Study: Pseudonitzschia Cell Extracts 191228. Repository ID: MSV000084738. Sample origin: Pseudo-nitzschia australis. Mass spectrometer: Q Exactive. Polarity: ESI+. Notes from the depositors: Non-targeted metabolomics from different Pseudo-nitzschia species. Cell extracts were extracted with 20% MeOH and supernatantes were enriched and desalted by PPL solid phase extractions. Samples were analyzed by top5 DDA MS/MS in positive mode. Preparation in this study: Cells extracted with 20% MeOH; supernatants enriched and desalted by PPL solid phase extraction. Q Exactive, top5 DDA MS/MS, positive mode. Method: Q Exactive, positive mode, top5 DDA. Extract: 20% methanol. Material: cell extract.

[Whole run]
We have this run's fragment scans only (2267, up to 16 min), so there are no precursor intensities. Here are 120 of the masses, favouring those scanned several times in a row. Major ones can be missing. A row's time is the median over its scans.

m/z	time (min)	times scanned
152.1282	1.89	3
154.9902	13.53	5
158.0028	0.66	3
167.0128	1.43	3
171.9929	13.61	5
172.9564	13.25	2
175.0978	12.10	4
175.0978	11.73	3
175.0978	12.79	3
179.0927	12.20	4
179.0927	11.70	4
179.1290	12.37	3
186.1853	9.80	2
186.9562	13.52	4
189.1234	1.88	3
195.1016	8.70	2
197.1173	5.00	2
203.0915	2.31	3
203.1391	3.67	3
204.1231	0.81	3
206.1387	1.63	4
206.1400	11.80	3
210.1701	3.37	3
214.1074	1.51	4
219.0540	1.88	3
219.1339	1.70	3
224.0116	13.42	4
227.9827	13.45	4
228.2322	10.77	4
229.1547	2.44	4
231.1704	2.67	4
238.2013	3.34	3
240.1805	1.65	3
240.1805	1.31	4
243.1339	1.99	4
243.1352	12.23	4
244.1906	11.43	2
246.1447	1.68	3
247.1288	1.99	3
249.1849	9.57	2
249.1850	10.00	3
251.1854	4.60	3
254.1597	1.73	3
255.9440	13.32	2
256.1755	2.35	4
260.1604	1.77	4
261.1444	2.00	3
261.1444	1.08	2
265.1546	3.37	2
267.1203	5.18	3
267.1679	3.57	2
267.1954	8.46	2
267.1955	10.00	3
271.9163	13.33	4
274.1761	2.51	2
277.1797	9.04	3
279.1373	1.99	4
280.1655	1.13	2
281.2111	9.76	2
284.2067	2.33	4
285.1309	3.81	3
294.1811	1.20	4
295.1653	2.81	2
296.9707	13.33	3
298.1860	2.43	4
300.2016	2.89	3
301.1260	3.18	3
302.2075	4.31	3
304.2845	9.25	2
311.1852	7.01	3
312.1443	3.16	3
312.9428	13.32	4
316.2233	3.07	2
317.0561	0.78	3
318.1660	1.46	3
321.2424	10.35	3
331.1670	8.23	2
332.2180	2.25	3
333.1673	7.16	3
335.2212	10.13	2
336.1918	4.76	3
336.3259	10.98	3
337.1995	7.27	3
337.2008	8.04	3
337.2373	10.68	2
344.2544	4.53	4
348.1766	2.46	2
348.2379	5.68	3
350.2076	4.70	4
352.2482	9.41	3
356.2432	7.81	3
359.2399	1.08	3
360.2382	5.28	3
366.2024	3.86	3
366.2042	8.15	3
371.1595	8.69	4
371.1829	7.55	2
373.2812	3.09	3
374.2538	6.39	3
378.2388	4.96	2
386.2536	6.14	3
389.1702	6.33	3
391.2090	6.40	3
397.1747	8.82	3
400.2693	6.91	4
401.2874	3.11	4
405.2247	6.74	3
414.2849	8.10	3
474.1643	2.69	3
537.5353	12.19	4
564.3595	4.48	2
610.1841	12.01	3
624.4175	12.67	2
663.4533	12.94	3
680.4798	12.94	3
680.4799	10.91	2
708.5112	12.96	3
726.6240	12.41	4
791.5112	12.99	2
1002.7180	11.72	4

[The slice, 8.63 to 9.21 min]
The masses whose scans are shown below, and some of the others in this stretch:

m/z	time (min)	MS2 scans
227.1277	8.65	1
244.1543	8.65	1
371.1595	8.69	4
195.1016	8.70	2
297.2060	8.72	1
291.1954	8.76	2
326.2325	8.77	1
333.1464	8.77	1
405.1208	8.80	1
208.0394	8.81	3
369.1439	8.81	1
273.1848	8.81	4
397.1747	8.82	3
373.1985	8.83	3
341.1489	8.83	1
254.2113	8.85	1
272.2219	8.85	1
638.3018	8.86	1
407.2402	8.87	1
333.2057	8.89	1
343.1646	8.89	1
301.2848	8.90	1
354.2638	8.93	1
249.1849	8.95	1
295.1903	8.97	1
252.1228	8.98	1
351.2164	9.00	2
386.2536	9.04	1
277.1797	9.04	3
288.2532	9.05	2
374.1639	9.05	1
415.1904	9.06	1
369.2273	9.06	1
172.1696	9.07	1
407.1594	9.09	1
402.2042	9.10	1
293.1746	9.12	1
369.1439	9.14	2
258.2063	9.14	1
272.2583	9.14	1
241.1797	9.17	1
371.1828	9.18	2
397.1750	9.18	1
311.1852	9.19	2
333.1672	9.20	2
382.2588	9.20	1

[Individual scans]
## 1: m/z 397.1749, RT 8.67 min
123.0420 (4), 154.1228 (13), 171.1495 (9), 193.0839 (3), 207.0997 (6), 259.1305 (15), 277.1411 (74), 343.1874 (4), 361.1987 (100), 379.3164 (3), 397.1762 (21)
Neutral losses: HCl to 361.1987. By mass alone: 171.1495 C9H19N2O+, 154.1228 C9H16NO+. Formula: undetermined. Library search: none.

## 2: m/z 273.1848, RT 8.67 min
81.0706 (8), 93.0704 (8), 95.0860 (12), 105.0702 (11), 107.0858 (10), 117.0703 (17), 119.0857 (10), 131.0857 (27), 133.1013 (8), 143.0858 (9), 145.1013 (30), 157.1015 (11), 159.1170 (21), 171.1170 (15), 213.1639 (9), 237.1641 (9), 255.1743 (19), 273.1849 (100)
Ion formula C18H25O2+; adduct and structure open.
Peak formulas, by exact mass: m/z 81.0706 C6H9+; m/z 93.0704 C7H9+; m/z 95.0860 C7H11+; m/z 105.0702 C8H9+; m/z 107.0858 C8H11+; m/z 117.0703 C9H9+; m/z 119.0857 C9H11+; m/z 131.0857 C10H11+; m/z 133.1013 C10H13+; m/z 143.0858 C11H11+; m/z 145.1013 C11H13+; m/z 157.1015 C12H13+; m/z 159.1170 C12H15+; m/z 171.1170 C13H15+; m/z 213.1639 C16H21+; m/z 237.1641 C18H21+; m/z 255.1743 C18H23O+; m/z 273.1849 precursor

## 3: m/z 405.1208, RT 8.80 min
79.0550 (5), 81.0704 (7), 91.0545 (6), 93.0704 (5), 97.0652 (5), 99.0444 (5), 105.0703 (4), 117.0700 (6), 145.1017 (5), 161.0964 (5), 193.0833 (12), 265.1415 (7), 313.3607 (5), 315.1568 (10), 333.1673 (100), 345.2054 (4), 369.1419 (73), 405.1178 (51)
By mass alone: 117.0700 C9H9+, 93.0704 C7H9+, 91.0545 C7H7+, 81.0704 C6H9+. Formula: undetermined. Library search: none.

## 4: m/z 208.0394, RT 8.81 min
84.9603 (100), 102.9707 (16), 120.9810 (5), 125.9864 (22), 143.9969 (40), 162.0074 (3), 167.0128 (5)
Likely calcium adduct ion: CaC7H10N3O2+.

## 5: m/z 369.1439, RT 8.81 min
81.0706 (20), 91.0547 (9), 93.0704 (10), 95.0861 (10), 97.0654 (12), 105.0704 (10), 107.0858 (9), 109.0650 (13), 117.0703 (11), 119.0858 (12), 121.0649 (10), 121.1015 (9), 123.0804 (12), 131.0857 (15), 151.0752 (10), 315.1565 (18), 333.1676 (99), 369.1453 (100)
Neutral losses: HCl to 333.1676. By mass alone: 131.0857 C10H11+, 123.0804 C8H11O+, 121.1015 C9H13+, 121.0649 C8H9O+, 119.0858 C9H11+, 117.0703 C9H9+, 109.0650 C7H9O+, 107.0858 C8H11+, 105.0704 C8H9+, 97.0654 C6H9O+, 95.0861 C7H11+, 93.0704 C7H9+, 91.0547 C7H7+. Formula: undetermined. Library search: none.

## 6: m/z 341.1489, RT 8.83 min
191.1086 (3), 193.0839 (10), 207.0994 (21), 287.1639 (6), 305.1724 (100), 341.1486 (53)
Best ion formula, uncertain: C16H27ClNaO4+.
Peak formulas, by exact mass: m/z 193.0839 C9H14NaO3+; m/z 207.0994 C10H16NaO3+; m/z 305.1724 C16H26NaO4+; m/z 341.1486 precursor

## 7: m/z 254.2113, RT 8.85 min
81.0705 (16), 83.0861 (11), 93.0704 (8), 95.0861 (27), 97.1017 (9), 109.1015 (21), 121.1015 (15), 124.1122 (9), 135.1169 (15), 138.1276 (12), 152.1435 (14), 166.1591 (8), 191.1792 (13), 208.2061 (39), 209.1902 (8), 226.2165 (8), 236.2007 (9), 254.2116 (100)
Ion formula C15H28NO2+; adduct and structure open.
Peak formulas, by exact mass: m/z 81.0705 C6H9+; m/z 83.0861 C6H11+; m/z 93.0704 C7H9+; m/z 95.0861 C7H11+; m/z 97.1017 C7H13+; m/z 109.1015 C8H13+; m/z 121.1015 C9H13+; m/z 124.1122 C8H14N+; m/z 135.1169 C10H15+; m/z 138.1276 C9H16N+; m/z 152.1435 C10H18N+; m/z 166.1591 C11H20N+; m/z 191.1792 C14H23+; m/z 208.2061 C14H26N+; m/z 209.1902 C14H25O+; m/z 226.2165 C14H28NO+; m/z 236.2007 C15H26NO+; m/z 254.2116 precursor

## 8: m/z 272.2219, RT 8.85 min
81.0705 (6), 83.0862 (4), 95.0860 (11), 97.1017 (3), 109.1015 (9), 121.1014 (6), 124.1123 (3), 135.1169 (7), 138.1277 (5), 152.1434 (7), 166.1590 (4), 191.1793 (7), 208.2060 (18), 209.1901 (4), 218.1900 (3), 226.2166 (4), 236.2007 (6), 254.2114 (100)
Likely formula C15H29NO3 ([M+H]+, ion C15H30NO3+).
Ranked candidates for C15H29NO3 [M+H]+: 15-amino-15-oxopentadecanoic acid, NC(=O)CCCCCCCCCCCCCC(=O)O (in silico), p=0.16; not listed, p=0.84
Peak formulas, by exact mass: m/z 81.0705 C6H9+; m/z 95.0860 C7H11+; m/z 109.1015 C8H13+; m/z 121.1014 C9H13+; m/z 135.1169 C10H15+; m/z 138.1277 C9H16N+; m/z 152.1434 C10H18N+; m/z 191.1793 C14H23+; m/z 208.2060 C14H26N+; m/z 236.2007 C15H26NO+; m/z 254.2114 C15H28NO2+

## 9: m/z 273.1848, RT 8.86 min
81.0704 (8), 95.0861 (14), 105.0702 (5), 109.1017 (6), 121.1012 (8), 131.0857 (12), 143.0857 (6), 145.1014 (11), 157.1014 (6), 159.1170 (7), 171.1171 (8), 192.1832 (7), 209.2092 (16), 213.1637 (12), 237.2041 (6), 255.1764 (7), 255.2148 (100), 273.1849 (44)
Ion formula C18H25O2+; adduct and structure open. Some main peaks are unassigned, so the spectrum may be mixed.

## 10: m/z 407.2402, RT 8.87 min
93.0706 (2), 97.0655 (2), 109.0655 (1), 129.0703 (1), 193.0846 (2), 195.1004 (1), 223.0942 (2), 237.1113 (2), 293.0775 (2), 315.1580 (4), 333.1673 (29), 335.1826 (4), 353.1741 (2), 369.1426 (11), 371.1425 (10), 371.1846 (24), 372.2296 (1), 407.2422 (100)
Best ion formula, uncertain: C21H36NaO6+.

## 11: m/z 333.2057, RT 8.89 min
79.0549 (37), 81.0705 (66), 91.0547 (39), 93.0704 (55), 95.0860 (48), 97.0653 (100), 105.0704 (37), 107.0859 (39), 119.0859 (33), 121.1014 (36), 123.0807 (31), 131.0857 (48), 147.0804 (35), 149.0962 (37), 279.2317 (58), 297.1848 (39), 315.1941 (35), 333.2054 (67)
Ion formula C20H29O4+; adduct and structure open.
Peak formulas, by exact mass: m/z 79.0549 C6H7+; m/z 81.0705 C6H9+; m/z 91.0547 C7H7+; m/z 93.0704 C7H9+; m/z 95.0860 C7H11+; m/z 97.0653 C6H9O+; m/z 105.0704 C8H9+; m/z 107.0859 C8H11+; m/z 119.0859 C9H11+; m/z 121.1014 C9H13+; m/z 123.0807 C8H11O+; m/z 131.0857 C10H11+; m/z 147.0804 C10H11O+; m/z 149.0962 C10H13O+; m/z 297.1848 C20H25O2+; m/z 333.2054 precursor

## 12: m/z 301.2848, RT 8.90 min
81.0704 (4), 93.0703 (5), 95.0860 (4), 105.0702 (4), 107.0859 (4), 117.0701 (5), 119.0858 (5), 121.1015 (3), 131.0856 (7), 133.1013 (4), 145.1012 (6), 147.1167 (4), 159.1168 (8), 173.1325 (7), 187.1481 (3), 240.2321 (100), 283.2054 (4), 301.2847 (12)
Likely formula C17H36N2O2 ([M+H]+, ion C17H37N2O2+).
Ranked candidates for C17H36N2O2 [M+H]+: lauramidopropyl dimethylamine oxide, CCCCCCCCCCCC(=O)NCCC[N+](C)(C)[O-], p=0.38; not listed, p=0.62
Peak formulas, by exact mass: m/z 93.0703 C7H9+; m/z 95.0860 C7H11+; m/z 117.0701 C9H9+; m/z 119.0858 C9H11+; m/z 131.0856 C10H11+; m/z 133.1013 C10H13+; m/z 145.1012 C11H13+; m/z 159.1168 C12H15+; m/z 240.2321 C15H30NO+; m/z 301.2847 precursor

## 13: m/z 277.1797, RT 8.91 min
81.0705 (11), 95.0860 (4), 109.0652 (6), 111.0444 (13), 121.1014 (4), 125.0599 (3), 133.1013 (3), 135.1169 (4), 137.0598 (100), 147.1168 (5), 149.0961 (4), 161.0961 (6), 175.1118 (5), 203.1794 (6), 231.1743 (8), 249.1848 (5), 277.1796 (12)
Ion formula C17H25O3+; adduct and structure open.
Peak formulas, by exact mass: m/z 81.0705 C6H9+; m/z 95.0860 C7H11+; m/z 109.0652 C7H9O+; m/z 111.0444 C6H7O2+; m/z 135.1169 C10H15+; m/z 137.0598 C8H9O2+; m/z 147.1168 C11H15+; m/z 161.0961 C11H13O+; m/z 175.1118 C12H15O+; m/z 203.1794 C15H23+; m/z 231.1743 C16H23O+; m/z 249.1848 C16H25O2+; m/z 277.1796 precursor

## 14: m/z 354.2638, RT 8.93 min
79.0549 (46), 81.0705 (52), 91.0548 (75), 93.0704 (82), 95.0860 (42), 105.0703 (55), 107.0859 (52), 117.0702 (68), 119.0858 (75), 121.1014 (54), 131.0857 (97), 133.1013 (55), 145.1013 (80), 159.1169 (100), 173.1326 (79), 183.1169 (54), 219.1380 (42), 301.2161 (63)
Ion formula C20H36NO4+; adduct and structure open.
Peak formulas, by exact mass: m/z 79.0549 C6H7+; m/z 81.0705 C6H9+; m/z 91.0548 C7H7+; m/z 93.0704 C7H9+; m/z 95.0860 C7H11+; m/z 105.0703 C8H9+; m/z 107.0859 C8H11+; m/z 117.0702 C9H9+; m/z 119.0858 C9H11+; m/z 121.1014 C9H13+; m/z 131.0857 C10H11+; m/z 133.1013 C10H13+; m/z 145.1013 C11H13+; m/z 159.1169 C12H15+; m/z 173.1326 C13H17+; m/z 183.1169 C14H15+; m/z 301.2161 C20H29O2+

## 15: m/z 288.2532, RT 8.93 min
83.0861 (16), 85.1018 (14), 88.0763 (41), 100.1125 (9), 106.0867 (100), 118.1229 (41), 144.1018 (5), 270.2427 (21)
Likely formula C16H33NO3 ([M+H]+, ion C16H34NO3+). This scan alone may not settle the call.
Ranked candidates for C16H33NO3 [M+H]+: Lauryl diethanolamide, CCCCCCCCCCCC(=O)N(CCO)CCO, p=0.45; not listed, p=0.55
Peak formulas, by exact mass: m/z 83.0861 C6H11+; m/z 85.1018 C6H13+; m/z 88.0763 C4H10NO+; m/z 100.1125 C6H14N+; m/z 106.0867 C4H12NO2+; m/z 118.1229 C6H16NO+; m/z 144.1018 C7H14NO2+; m/z 270.2427 C16H32NO2+

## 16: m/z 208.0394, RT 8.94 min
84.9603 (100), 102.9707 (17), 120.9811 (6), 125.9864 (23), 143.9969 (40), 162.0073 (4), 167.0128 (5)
Likely calcium adduct ion: CaC7H10N3O2+.

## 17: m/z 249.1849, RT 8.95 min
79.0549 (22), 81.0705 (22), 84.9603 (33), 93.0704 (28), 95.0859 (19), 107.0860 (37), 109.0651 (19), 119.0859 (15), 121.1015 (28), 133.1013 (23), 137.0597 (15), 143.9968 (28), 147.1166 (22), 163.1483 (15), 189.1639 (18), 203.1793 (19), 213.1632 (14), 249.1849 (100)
Ion formula C16H25O2+; adduct and structure open.
Peak formulas, by exact mass: m/z 79.0549 C6H7+; m/z 81.0705 C6H9+; m/z 93.0704 C7H9+; m/z 95.0859 C7H11+; m/z 107.0860 C8H11+; m/z 109.0651 C7H9O+; m/z 119.0859 C9H11+; m/z 121.1015 C9H13+; m/z 133.1013 C10H13+; m/z 137.0597 C8H9O2+; m/z 147.1166 C11H15+; m/z 163.1483 C12H19+; m/z 189.1639 C14H21+; m/z 203.1793 C15H23+; m/z 213.1632 C16H21+; m/z 249.1849 precursor

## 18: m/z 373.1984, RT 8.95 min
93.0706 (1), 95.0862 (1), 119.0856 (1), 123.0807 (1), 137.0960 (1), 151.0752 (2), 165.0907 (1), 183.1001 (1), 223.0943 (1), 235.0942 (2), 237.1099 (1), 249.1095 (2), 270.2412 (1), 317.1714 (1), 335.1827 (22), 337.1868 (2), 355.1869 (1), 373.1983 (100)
Likely formula C20H30O5 ([M+Na]+, ion C20H30NaO5+).
Peak formulas, by exact mass: m/z 119.0856 C9H11+; m/z 123.0807 C8H11O+; m/z 137.0960 C9H13O+; m/z 151.0752 C9H11O2+; m/z 223.0943 C10H16NaO4+; m/z 235.0942 C11H16NaO4+; m/z 249.1095 C12H18NaO4+; m/z 335.1827 C17H28NaO5+; m/z 373.1983 precursor

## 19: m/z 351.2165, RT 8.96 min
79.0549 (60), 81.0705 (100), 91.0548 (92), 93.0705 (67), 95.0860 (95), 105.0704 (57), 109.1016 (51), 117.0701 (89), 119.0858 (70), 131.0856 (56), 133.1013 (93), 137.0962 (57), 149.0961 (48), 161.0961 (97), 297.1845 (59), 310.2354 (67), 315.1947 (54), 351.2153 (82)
Likely formula C20H30O5 ([M+H]+, ion C20H31O5+).
Peak formulas, by exact mass: m/z 79.0549 C6H7+; m/z 81.0705 C6H9+; m/z 91.0548 C7H7+; m/z 93.0705 C7H9+; m/z 95.0860 C7H11+; m/z 105.0704 C8H9+; m/z 109.1016 C8H13+; m/z 117.0701 C9H9+; m/z 119.0858 C9H11+; m/z 131.0856 C10H11+; m/z 133.1013 C10H13+; m/z 137.0962 C9H13O+; m/z 149.0961 C10H13O+; m/z 161.0961 C11H13O+; m/z 297.1845 C20H25O2+; m/z 351.2153 precursor

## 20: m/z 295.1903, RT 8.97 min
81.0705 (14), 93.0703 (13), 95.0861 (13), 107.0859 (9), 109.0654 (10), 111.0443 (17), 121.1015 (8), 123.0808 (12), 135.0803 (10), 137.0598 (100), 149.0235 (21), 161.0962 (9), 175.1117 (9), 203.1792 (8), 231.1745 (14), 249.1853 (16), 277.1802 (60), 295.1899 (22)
Likely formula C17H26O4 ([M+H]+, ion C17H27O4+).
Peak formulas, by exact mass: m/z 81.0705 C6H9+; m/z 93.0703 C7H9+; m/z 95.0861 C7H11+; m/z 107.0859 C8H11+; m/z 109.0654 C7H9O+; m/z 111.0443 C6H7O2+; m/z 121.1015 C9H13+; m/z 123.0808 C8H11O+; m/z 135.0803 C9H11O+; m/z 137.0598 C8H9O2+; m/z 149.0235 C8H5O3+; m/z 161.0962 C11H13O+; m/z 175.1117 C12H15O+; m/z 203.1792 C15H23+; m/z 231.1745 C16H23O+; m/z 249.1853 C16H25O2+; m/z 277.1802 C17H25O3+; m/z 295.1899 precursor

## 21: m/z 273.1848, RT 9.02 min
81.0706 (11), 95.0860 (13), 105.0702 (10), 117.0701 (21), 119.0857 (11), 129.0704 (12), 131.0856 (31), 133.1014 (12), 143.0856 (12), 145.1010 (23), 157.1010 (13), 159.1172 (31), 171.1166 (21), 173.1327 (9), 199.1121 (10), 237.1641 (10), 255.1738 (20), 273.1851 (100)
Ion formula C18H25O2+; adduct and structure open.
Peak formulas, by exact mass: m/z 81.0706 C6H9+; m/z 95.0860 C7H11+; m/z 105.0702 C8H9+; m/z 117.0701 C9H9+; m/z 119.0857 C9H11+; m/z 129.0704 C10H9+; m/z 131.0856 C10H11+; m/z 133.1014 C10H13+; m/z 143.0856 C11H11+; m/z 145.1010 C11H13+; m/z 157.1010 C12H13+; m/z 159.1172 C12H15+; m/z 171.1166 C13H15+; m/z 173.1327 C13H17+; m/z 199.1121 C14H15O+; m/z 237.1641 C18H21+; m/z 273.1851 precursor

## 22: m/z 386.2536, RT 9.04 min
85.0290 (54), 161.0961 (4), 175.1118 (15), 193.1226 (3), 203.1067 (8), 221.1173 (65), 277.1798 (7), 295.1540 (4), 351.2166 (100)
Likely formula C20H32O6 ([M+NH4]+, ion C20H36NO6+).
Peak formulas, by exact mass: m/z 85.0290 C4H5O2+; m/z 161.0961 C11H13O+; m/z 175.1118 C12H15O+; m/z 203.1067 C13H15O2+; m/z 277.1798 C17H25O3+; m/z 351.2166 C20H31O5+

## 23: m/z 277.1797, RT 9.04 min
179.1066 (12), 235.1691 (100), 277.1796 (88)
Ion formula C17H25O3+; adduct and structure open.
Peak formulas, by exact mass: m/z 179.1066 C11H15O2+; m/z 235.1691 C15H23O2+; m/z 277.1796 precursor

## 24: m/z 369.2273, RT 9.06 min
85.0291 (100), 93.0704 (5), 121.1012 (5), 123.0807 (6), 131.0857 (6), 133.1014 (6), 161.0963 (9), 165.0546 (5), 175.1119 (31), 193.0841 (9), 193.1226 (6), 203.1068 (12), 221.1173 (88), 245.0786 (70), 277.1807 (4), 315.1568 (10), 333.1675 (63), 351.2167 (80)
Comes out with scan 22, and the two masses fit one molecule, C20H32O6, as [M+NH4]+ there and [M+H]+ here. The ion is then C20H33O6+.
Peak formulas, by exact mass: m/z 85.0291 C4H5O2+; m/z 93.0704 C7H9+; m/z 121.1012 C9H13+; m/z 123.0807 C8H11O+; m/z 131.0857 C10H11+; m/z 133.1014 C10H13+; m/z 161.0963 C11H13O+; m/z 165.0546 C9H9O3+; m/z 175.1119 C12H15O+; m/z 193.1226 C12H17O2+; m/z 221.1173 C13H17O3+; m/z 277.1807 C17H25O3+; m/z 351.2167 C20H31O5+

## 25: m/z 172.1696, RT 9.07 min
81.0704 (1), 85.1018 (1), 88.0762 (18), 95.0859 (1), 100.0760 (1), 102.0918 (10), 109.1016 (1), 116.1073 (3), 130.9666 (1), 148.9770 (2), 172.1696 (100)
Likely formula C10H21NO ([M+H]+, ion C10H22NO+).
Ranked candidates for C10H21NO [M+H]+: Decanamide, CCCCCCCCCC(N)=O, p=0.12; N,N-Dimethyloctanamide, CCCCCCCC(=O)N(C)C, p=0.07; not listed, p=0.81
Peak formulas, by exact mass: m/z 85.1018 C6H13+; m/z 88.0762 C4H10NO+; m/z 95.0859 C7H11+; m/z 100.0760 C5H10NO+; m/z 102.0918 C5H12NO+; m/z 109.1016 C8H13+; m/z 116.1073 C6H14NO+; m/z 172.1696 precursor

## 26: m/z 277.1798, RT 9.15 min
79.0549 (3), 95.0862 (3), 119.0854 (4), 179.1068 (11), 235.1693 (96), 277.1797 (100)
Ion formula C17H25O3+; adduct and structure open.
Ranked candidates for C17H24O3 [M+H]+: (3,6-ditert-butyl-2-formylphenyl) acetate, CC(=O)Oc1c(C(C)(C)C)ccc(C(C)(C)C)c1C=O, p=0.09; (2,6-ditert-butyl-4-formylphenyl) acetate, CC(=O)Oc1c(C(C)(C)C)cc(C=O)cc1C(C)(C)C, p=0.04; CC(=O)OC=C1C=C(C(C)(C)C)C(=O)C(C(C)(C)C)=C1, p=0.03; not listed, p=0.84
Peak formulas, by exact mass: m/z 119.0854 C9H11+; m/z 179.1068 C11H15O2+; m/z 235.1693 C15H23O2+; m/z 277.1797 precursor

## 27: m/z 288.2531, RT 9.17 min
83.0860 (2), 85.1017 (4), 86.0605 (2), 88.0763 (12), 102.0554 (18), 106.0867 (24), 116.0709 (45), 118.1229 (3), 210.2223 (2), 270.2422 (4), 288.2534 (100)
Likely formula C16H33NO3 ([M+H]+, ion C16H34NO3+).
Peak formulas, by exact mass: m/z 83.0860 C6H11+; m/z 85.1017 C6H13+; m/z 86.0605 C4H8NO+; m/z 88.0763 C4H10NO+; m/z 102.0554 C4H8NO2+; m/z 106.0867 C4H12NO2+; m/z 116.0709 C5H10NO2+; m/z 118.1229 C6H16NO+; m/z 288.2534 precursor

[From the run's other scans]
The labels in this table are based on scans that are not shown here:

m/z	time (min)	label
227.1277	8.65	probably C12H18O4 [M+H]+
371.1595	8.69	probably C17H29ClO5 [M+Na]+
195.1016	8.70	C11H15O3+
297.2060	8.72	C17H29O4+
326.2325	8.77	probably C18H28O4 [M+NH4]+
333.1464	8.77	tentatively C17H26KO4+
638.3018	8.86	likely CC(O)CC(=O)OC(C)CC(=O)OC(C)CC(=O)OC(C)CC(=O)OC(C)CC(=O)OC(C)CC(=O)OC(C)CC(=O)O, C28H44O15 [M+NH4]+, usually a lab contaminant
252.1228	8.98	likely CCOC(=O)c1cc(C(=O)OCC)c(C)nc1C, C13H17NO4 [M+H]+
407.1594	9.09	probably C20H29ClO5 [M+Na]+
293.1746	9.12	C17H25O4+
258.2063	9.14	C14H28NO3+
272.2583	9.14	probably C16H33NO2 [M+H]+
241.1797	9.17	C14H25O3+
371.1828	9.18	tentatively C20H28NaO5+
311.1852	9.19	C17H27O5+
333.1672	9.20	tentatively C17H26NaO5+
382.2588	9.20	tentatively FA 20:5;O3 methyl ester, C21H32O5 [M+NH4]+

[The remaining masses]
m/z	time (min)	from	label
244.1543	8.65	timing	probably [M+NH4]+ of the molecule that gives 227.1277 (C12H18O4)
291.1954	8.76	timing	probably [M+H-H2O]+ of the molecule that gives 326.2325 (C18H28O4)
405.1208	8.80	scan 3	not assigned
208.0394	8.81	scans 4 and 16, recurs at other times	probably a calcium adduct ion (perhaps background, or a peak's tail)
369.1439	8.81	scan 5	not assigned
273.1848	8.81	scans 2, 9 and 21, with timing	probably [M+H-2H2O]+ of the molecule that gives 326.2325 (C18H28O4)
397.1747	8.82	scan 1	not assigned
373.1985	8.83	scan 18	probably C20H30O5 [M+Na]+
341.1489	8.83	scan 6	tentatively C16H27ClNaO4+
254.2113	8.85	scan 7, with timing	probably [M+H-H2O]+ of the molecule that gives 272.2219 (C15H29NO3)
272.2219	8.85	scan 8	probably C15H29NO3 [M+H]+
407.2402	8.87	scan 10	tentatively C21H36NaO6+
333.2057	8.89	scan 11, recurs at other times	C20H29O4+ (perhaps background, or a peak's tail)
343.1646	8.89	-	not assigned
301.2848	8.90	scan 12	probably C17H36N2O2 [M+H]+
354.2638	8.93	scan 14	C20H36NO4+
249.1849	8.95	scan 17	C16H25O2+
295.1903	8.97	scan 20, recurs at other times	probably C17H26O4 [M+H]+ (perhaps background, or a peak's tail)
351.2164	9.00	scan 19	probably C20H30O5 [M+H]+
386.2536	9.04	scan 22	probably C20H32O6 [M+NH4]+
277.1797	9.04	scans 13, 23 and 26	C17H25O3+
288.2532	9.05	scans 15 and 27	probably C16H33NO3 [M+H]+
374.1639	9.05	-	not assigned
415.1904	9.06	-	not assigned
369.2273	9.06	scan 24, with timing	probably [M+H]+ of the molecule that gives 386.2536 (C20H32O6)
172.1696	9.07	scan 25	probably C10H21NO [M+H]+
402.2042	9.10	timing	probably [M+NH4]+ of the molecule that gives 407.1594 (C20H29ClO5)
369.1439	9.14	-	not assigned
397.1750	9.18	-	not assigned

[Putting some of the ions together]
- At 8.65 min, 2 masses probably come from one molecule, C12H18O4: 227.1277 [M+H]+ and 244.1543 [M+NH4]+.
- At 8.77 min, 3 masses probably come from one molecule, C18H28O4: 326.2325 [M+NH4]+, 291.1954 [M+H-H2O]+ and 273.1848 [M+H-2H2O]+.
- At 8.85 min, 2 masses probably come from one molecule, C15H29NO3: 272.2219 [M+H]+ and 254.2113 [M+H-H2O]+.
- At 9.04 min, 2 masses probably come from one molecule, C20H32O6: 386.2536 [M+NH4]+ and 369.2273 [M+H]+.
- At 9.09 min, 2 masses probably come from one molecule, C20H29ClO5: 407.1594 [M+Na]+ and 402.2042 [M+NH4]+.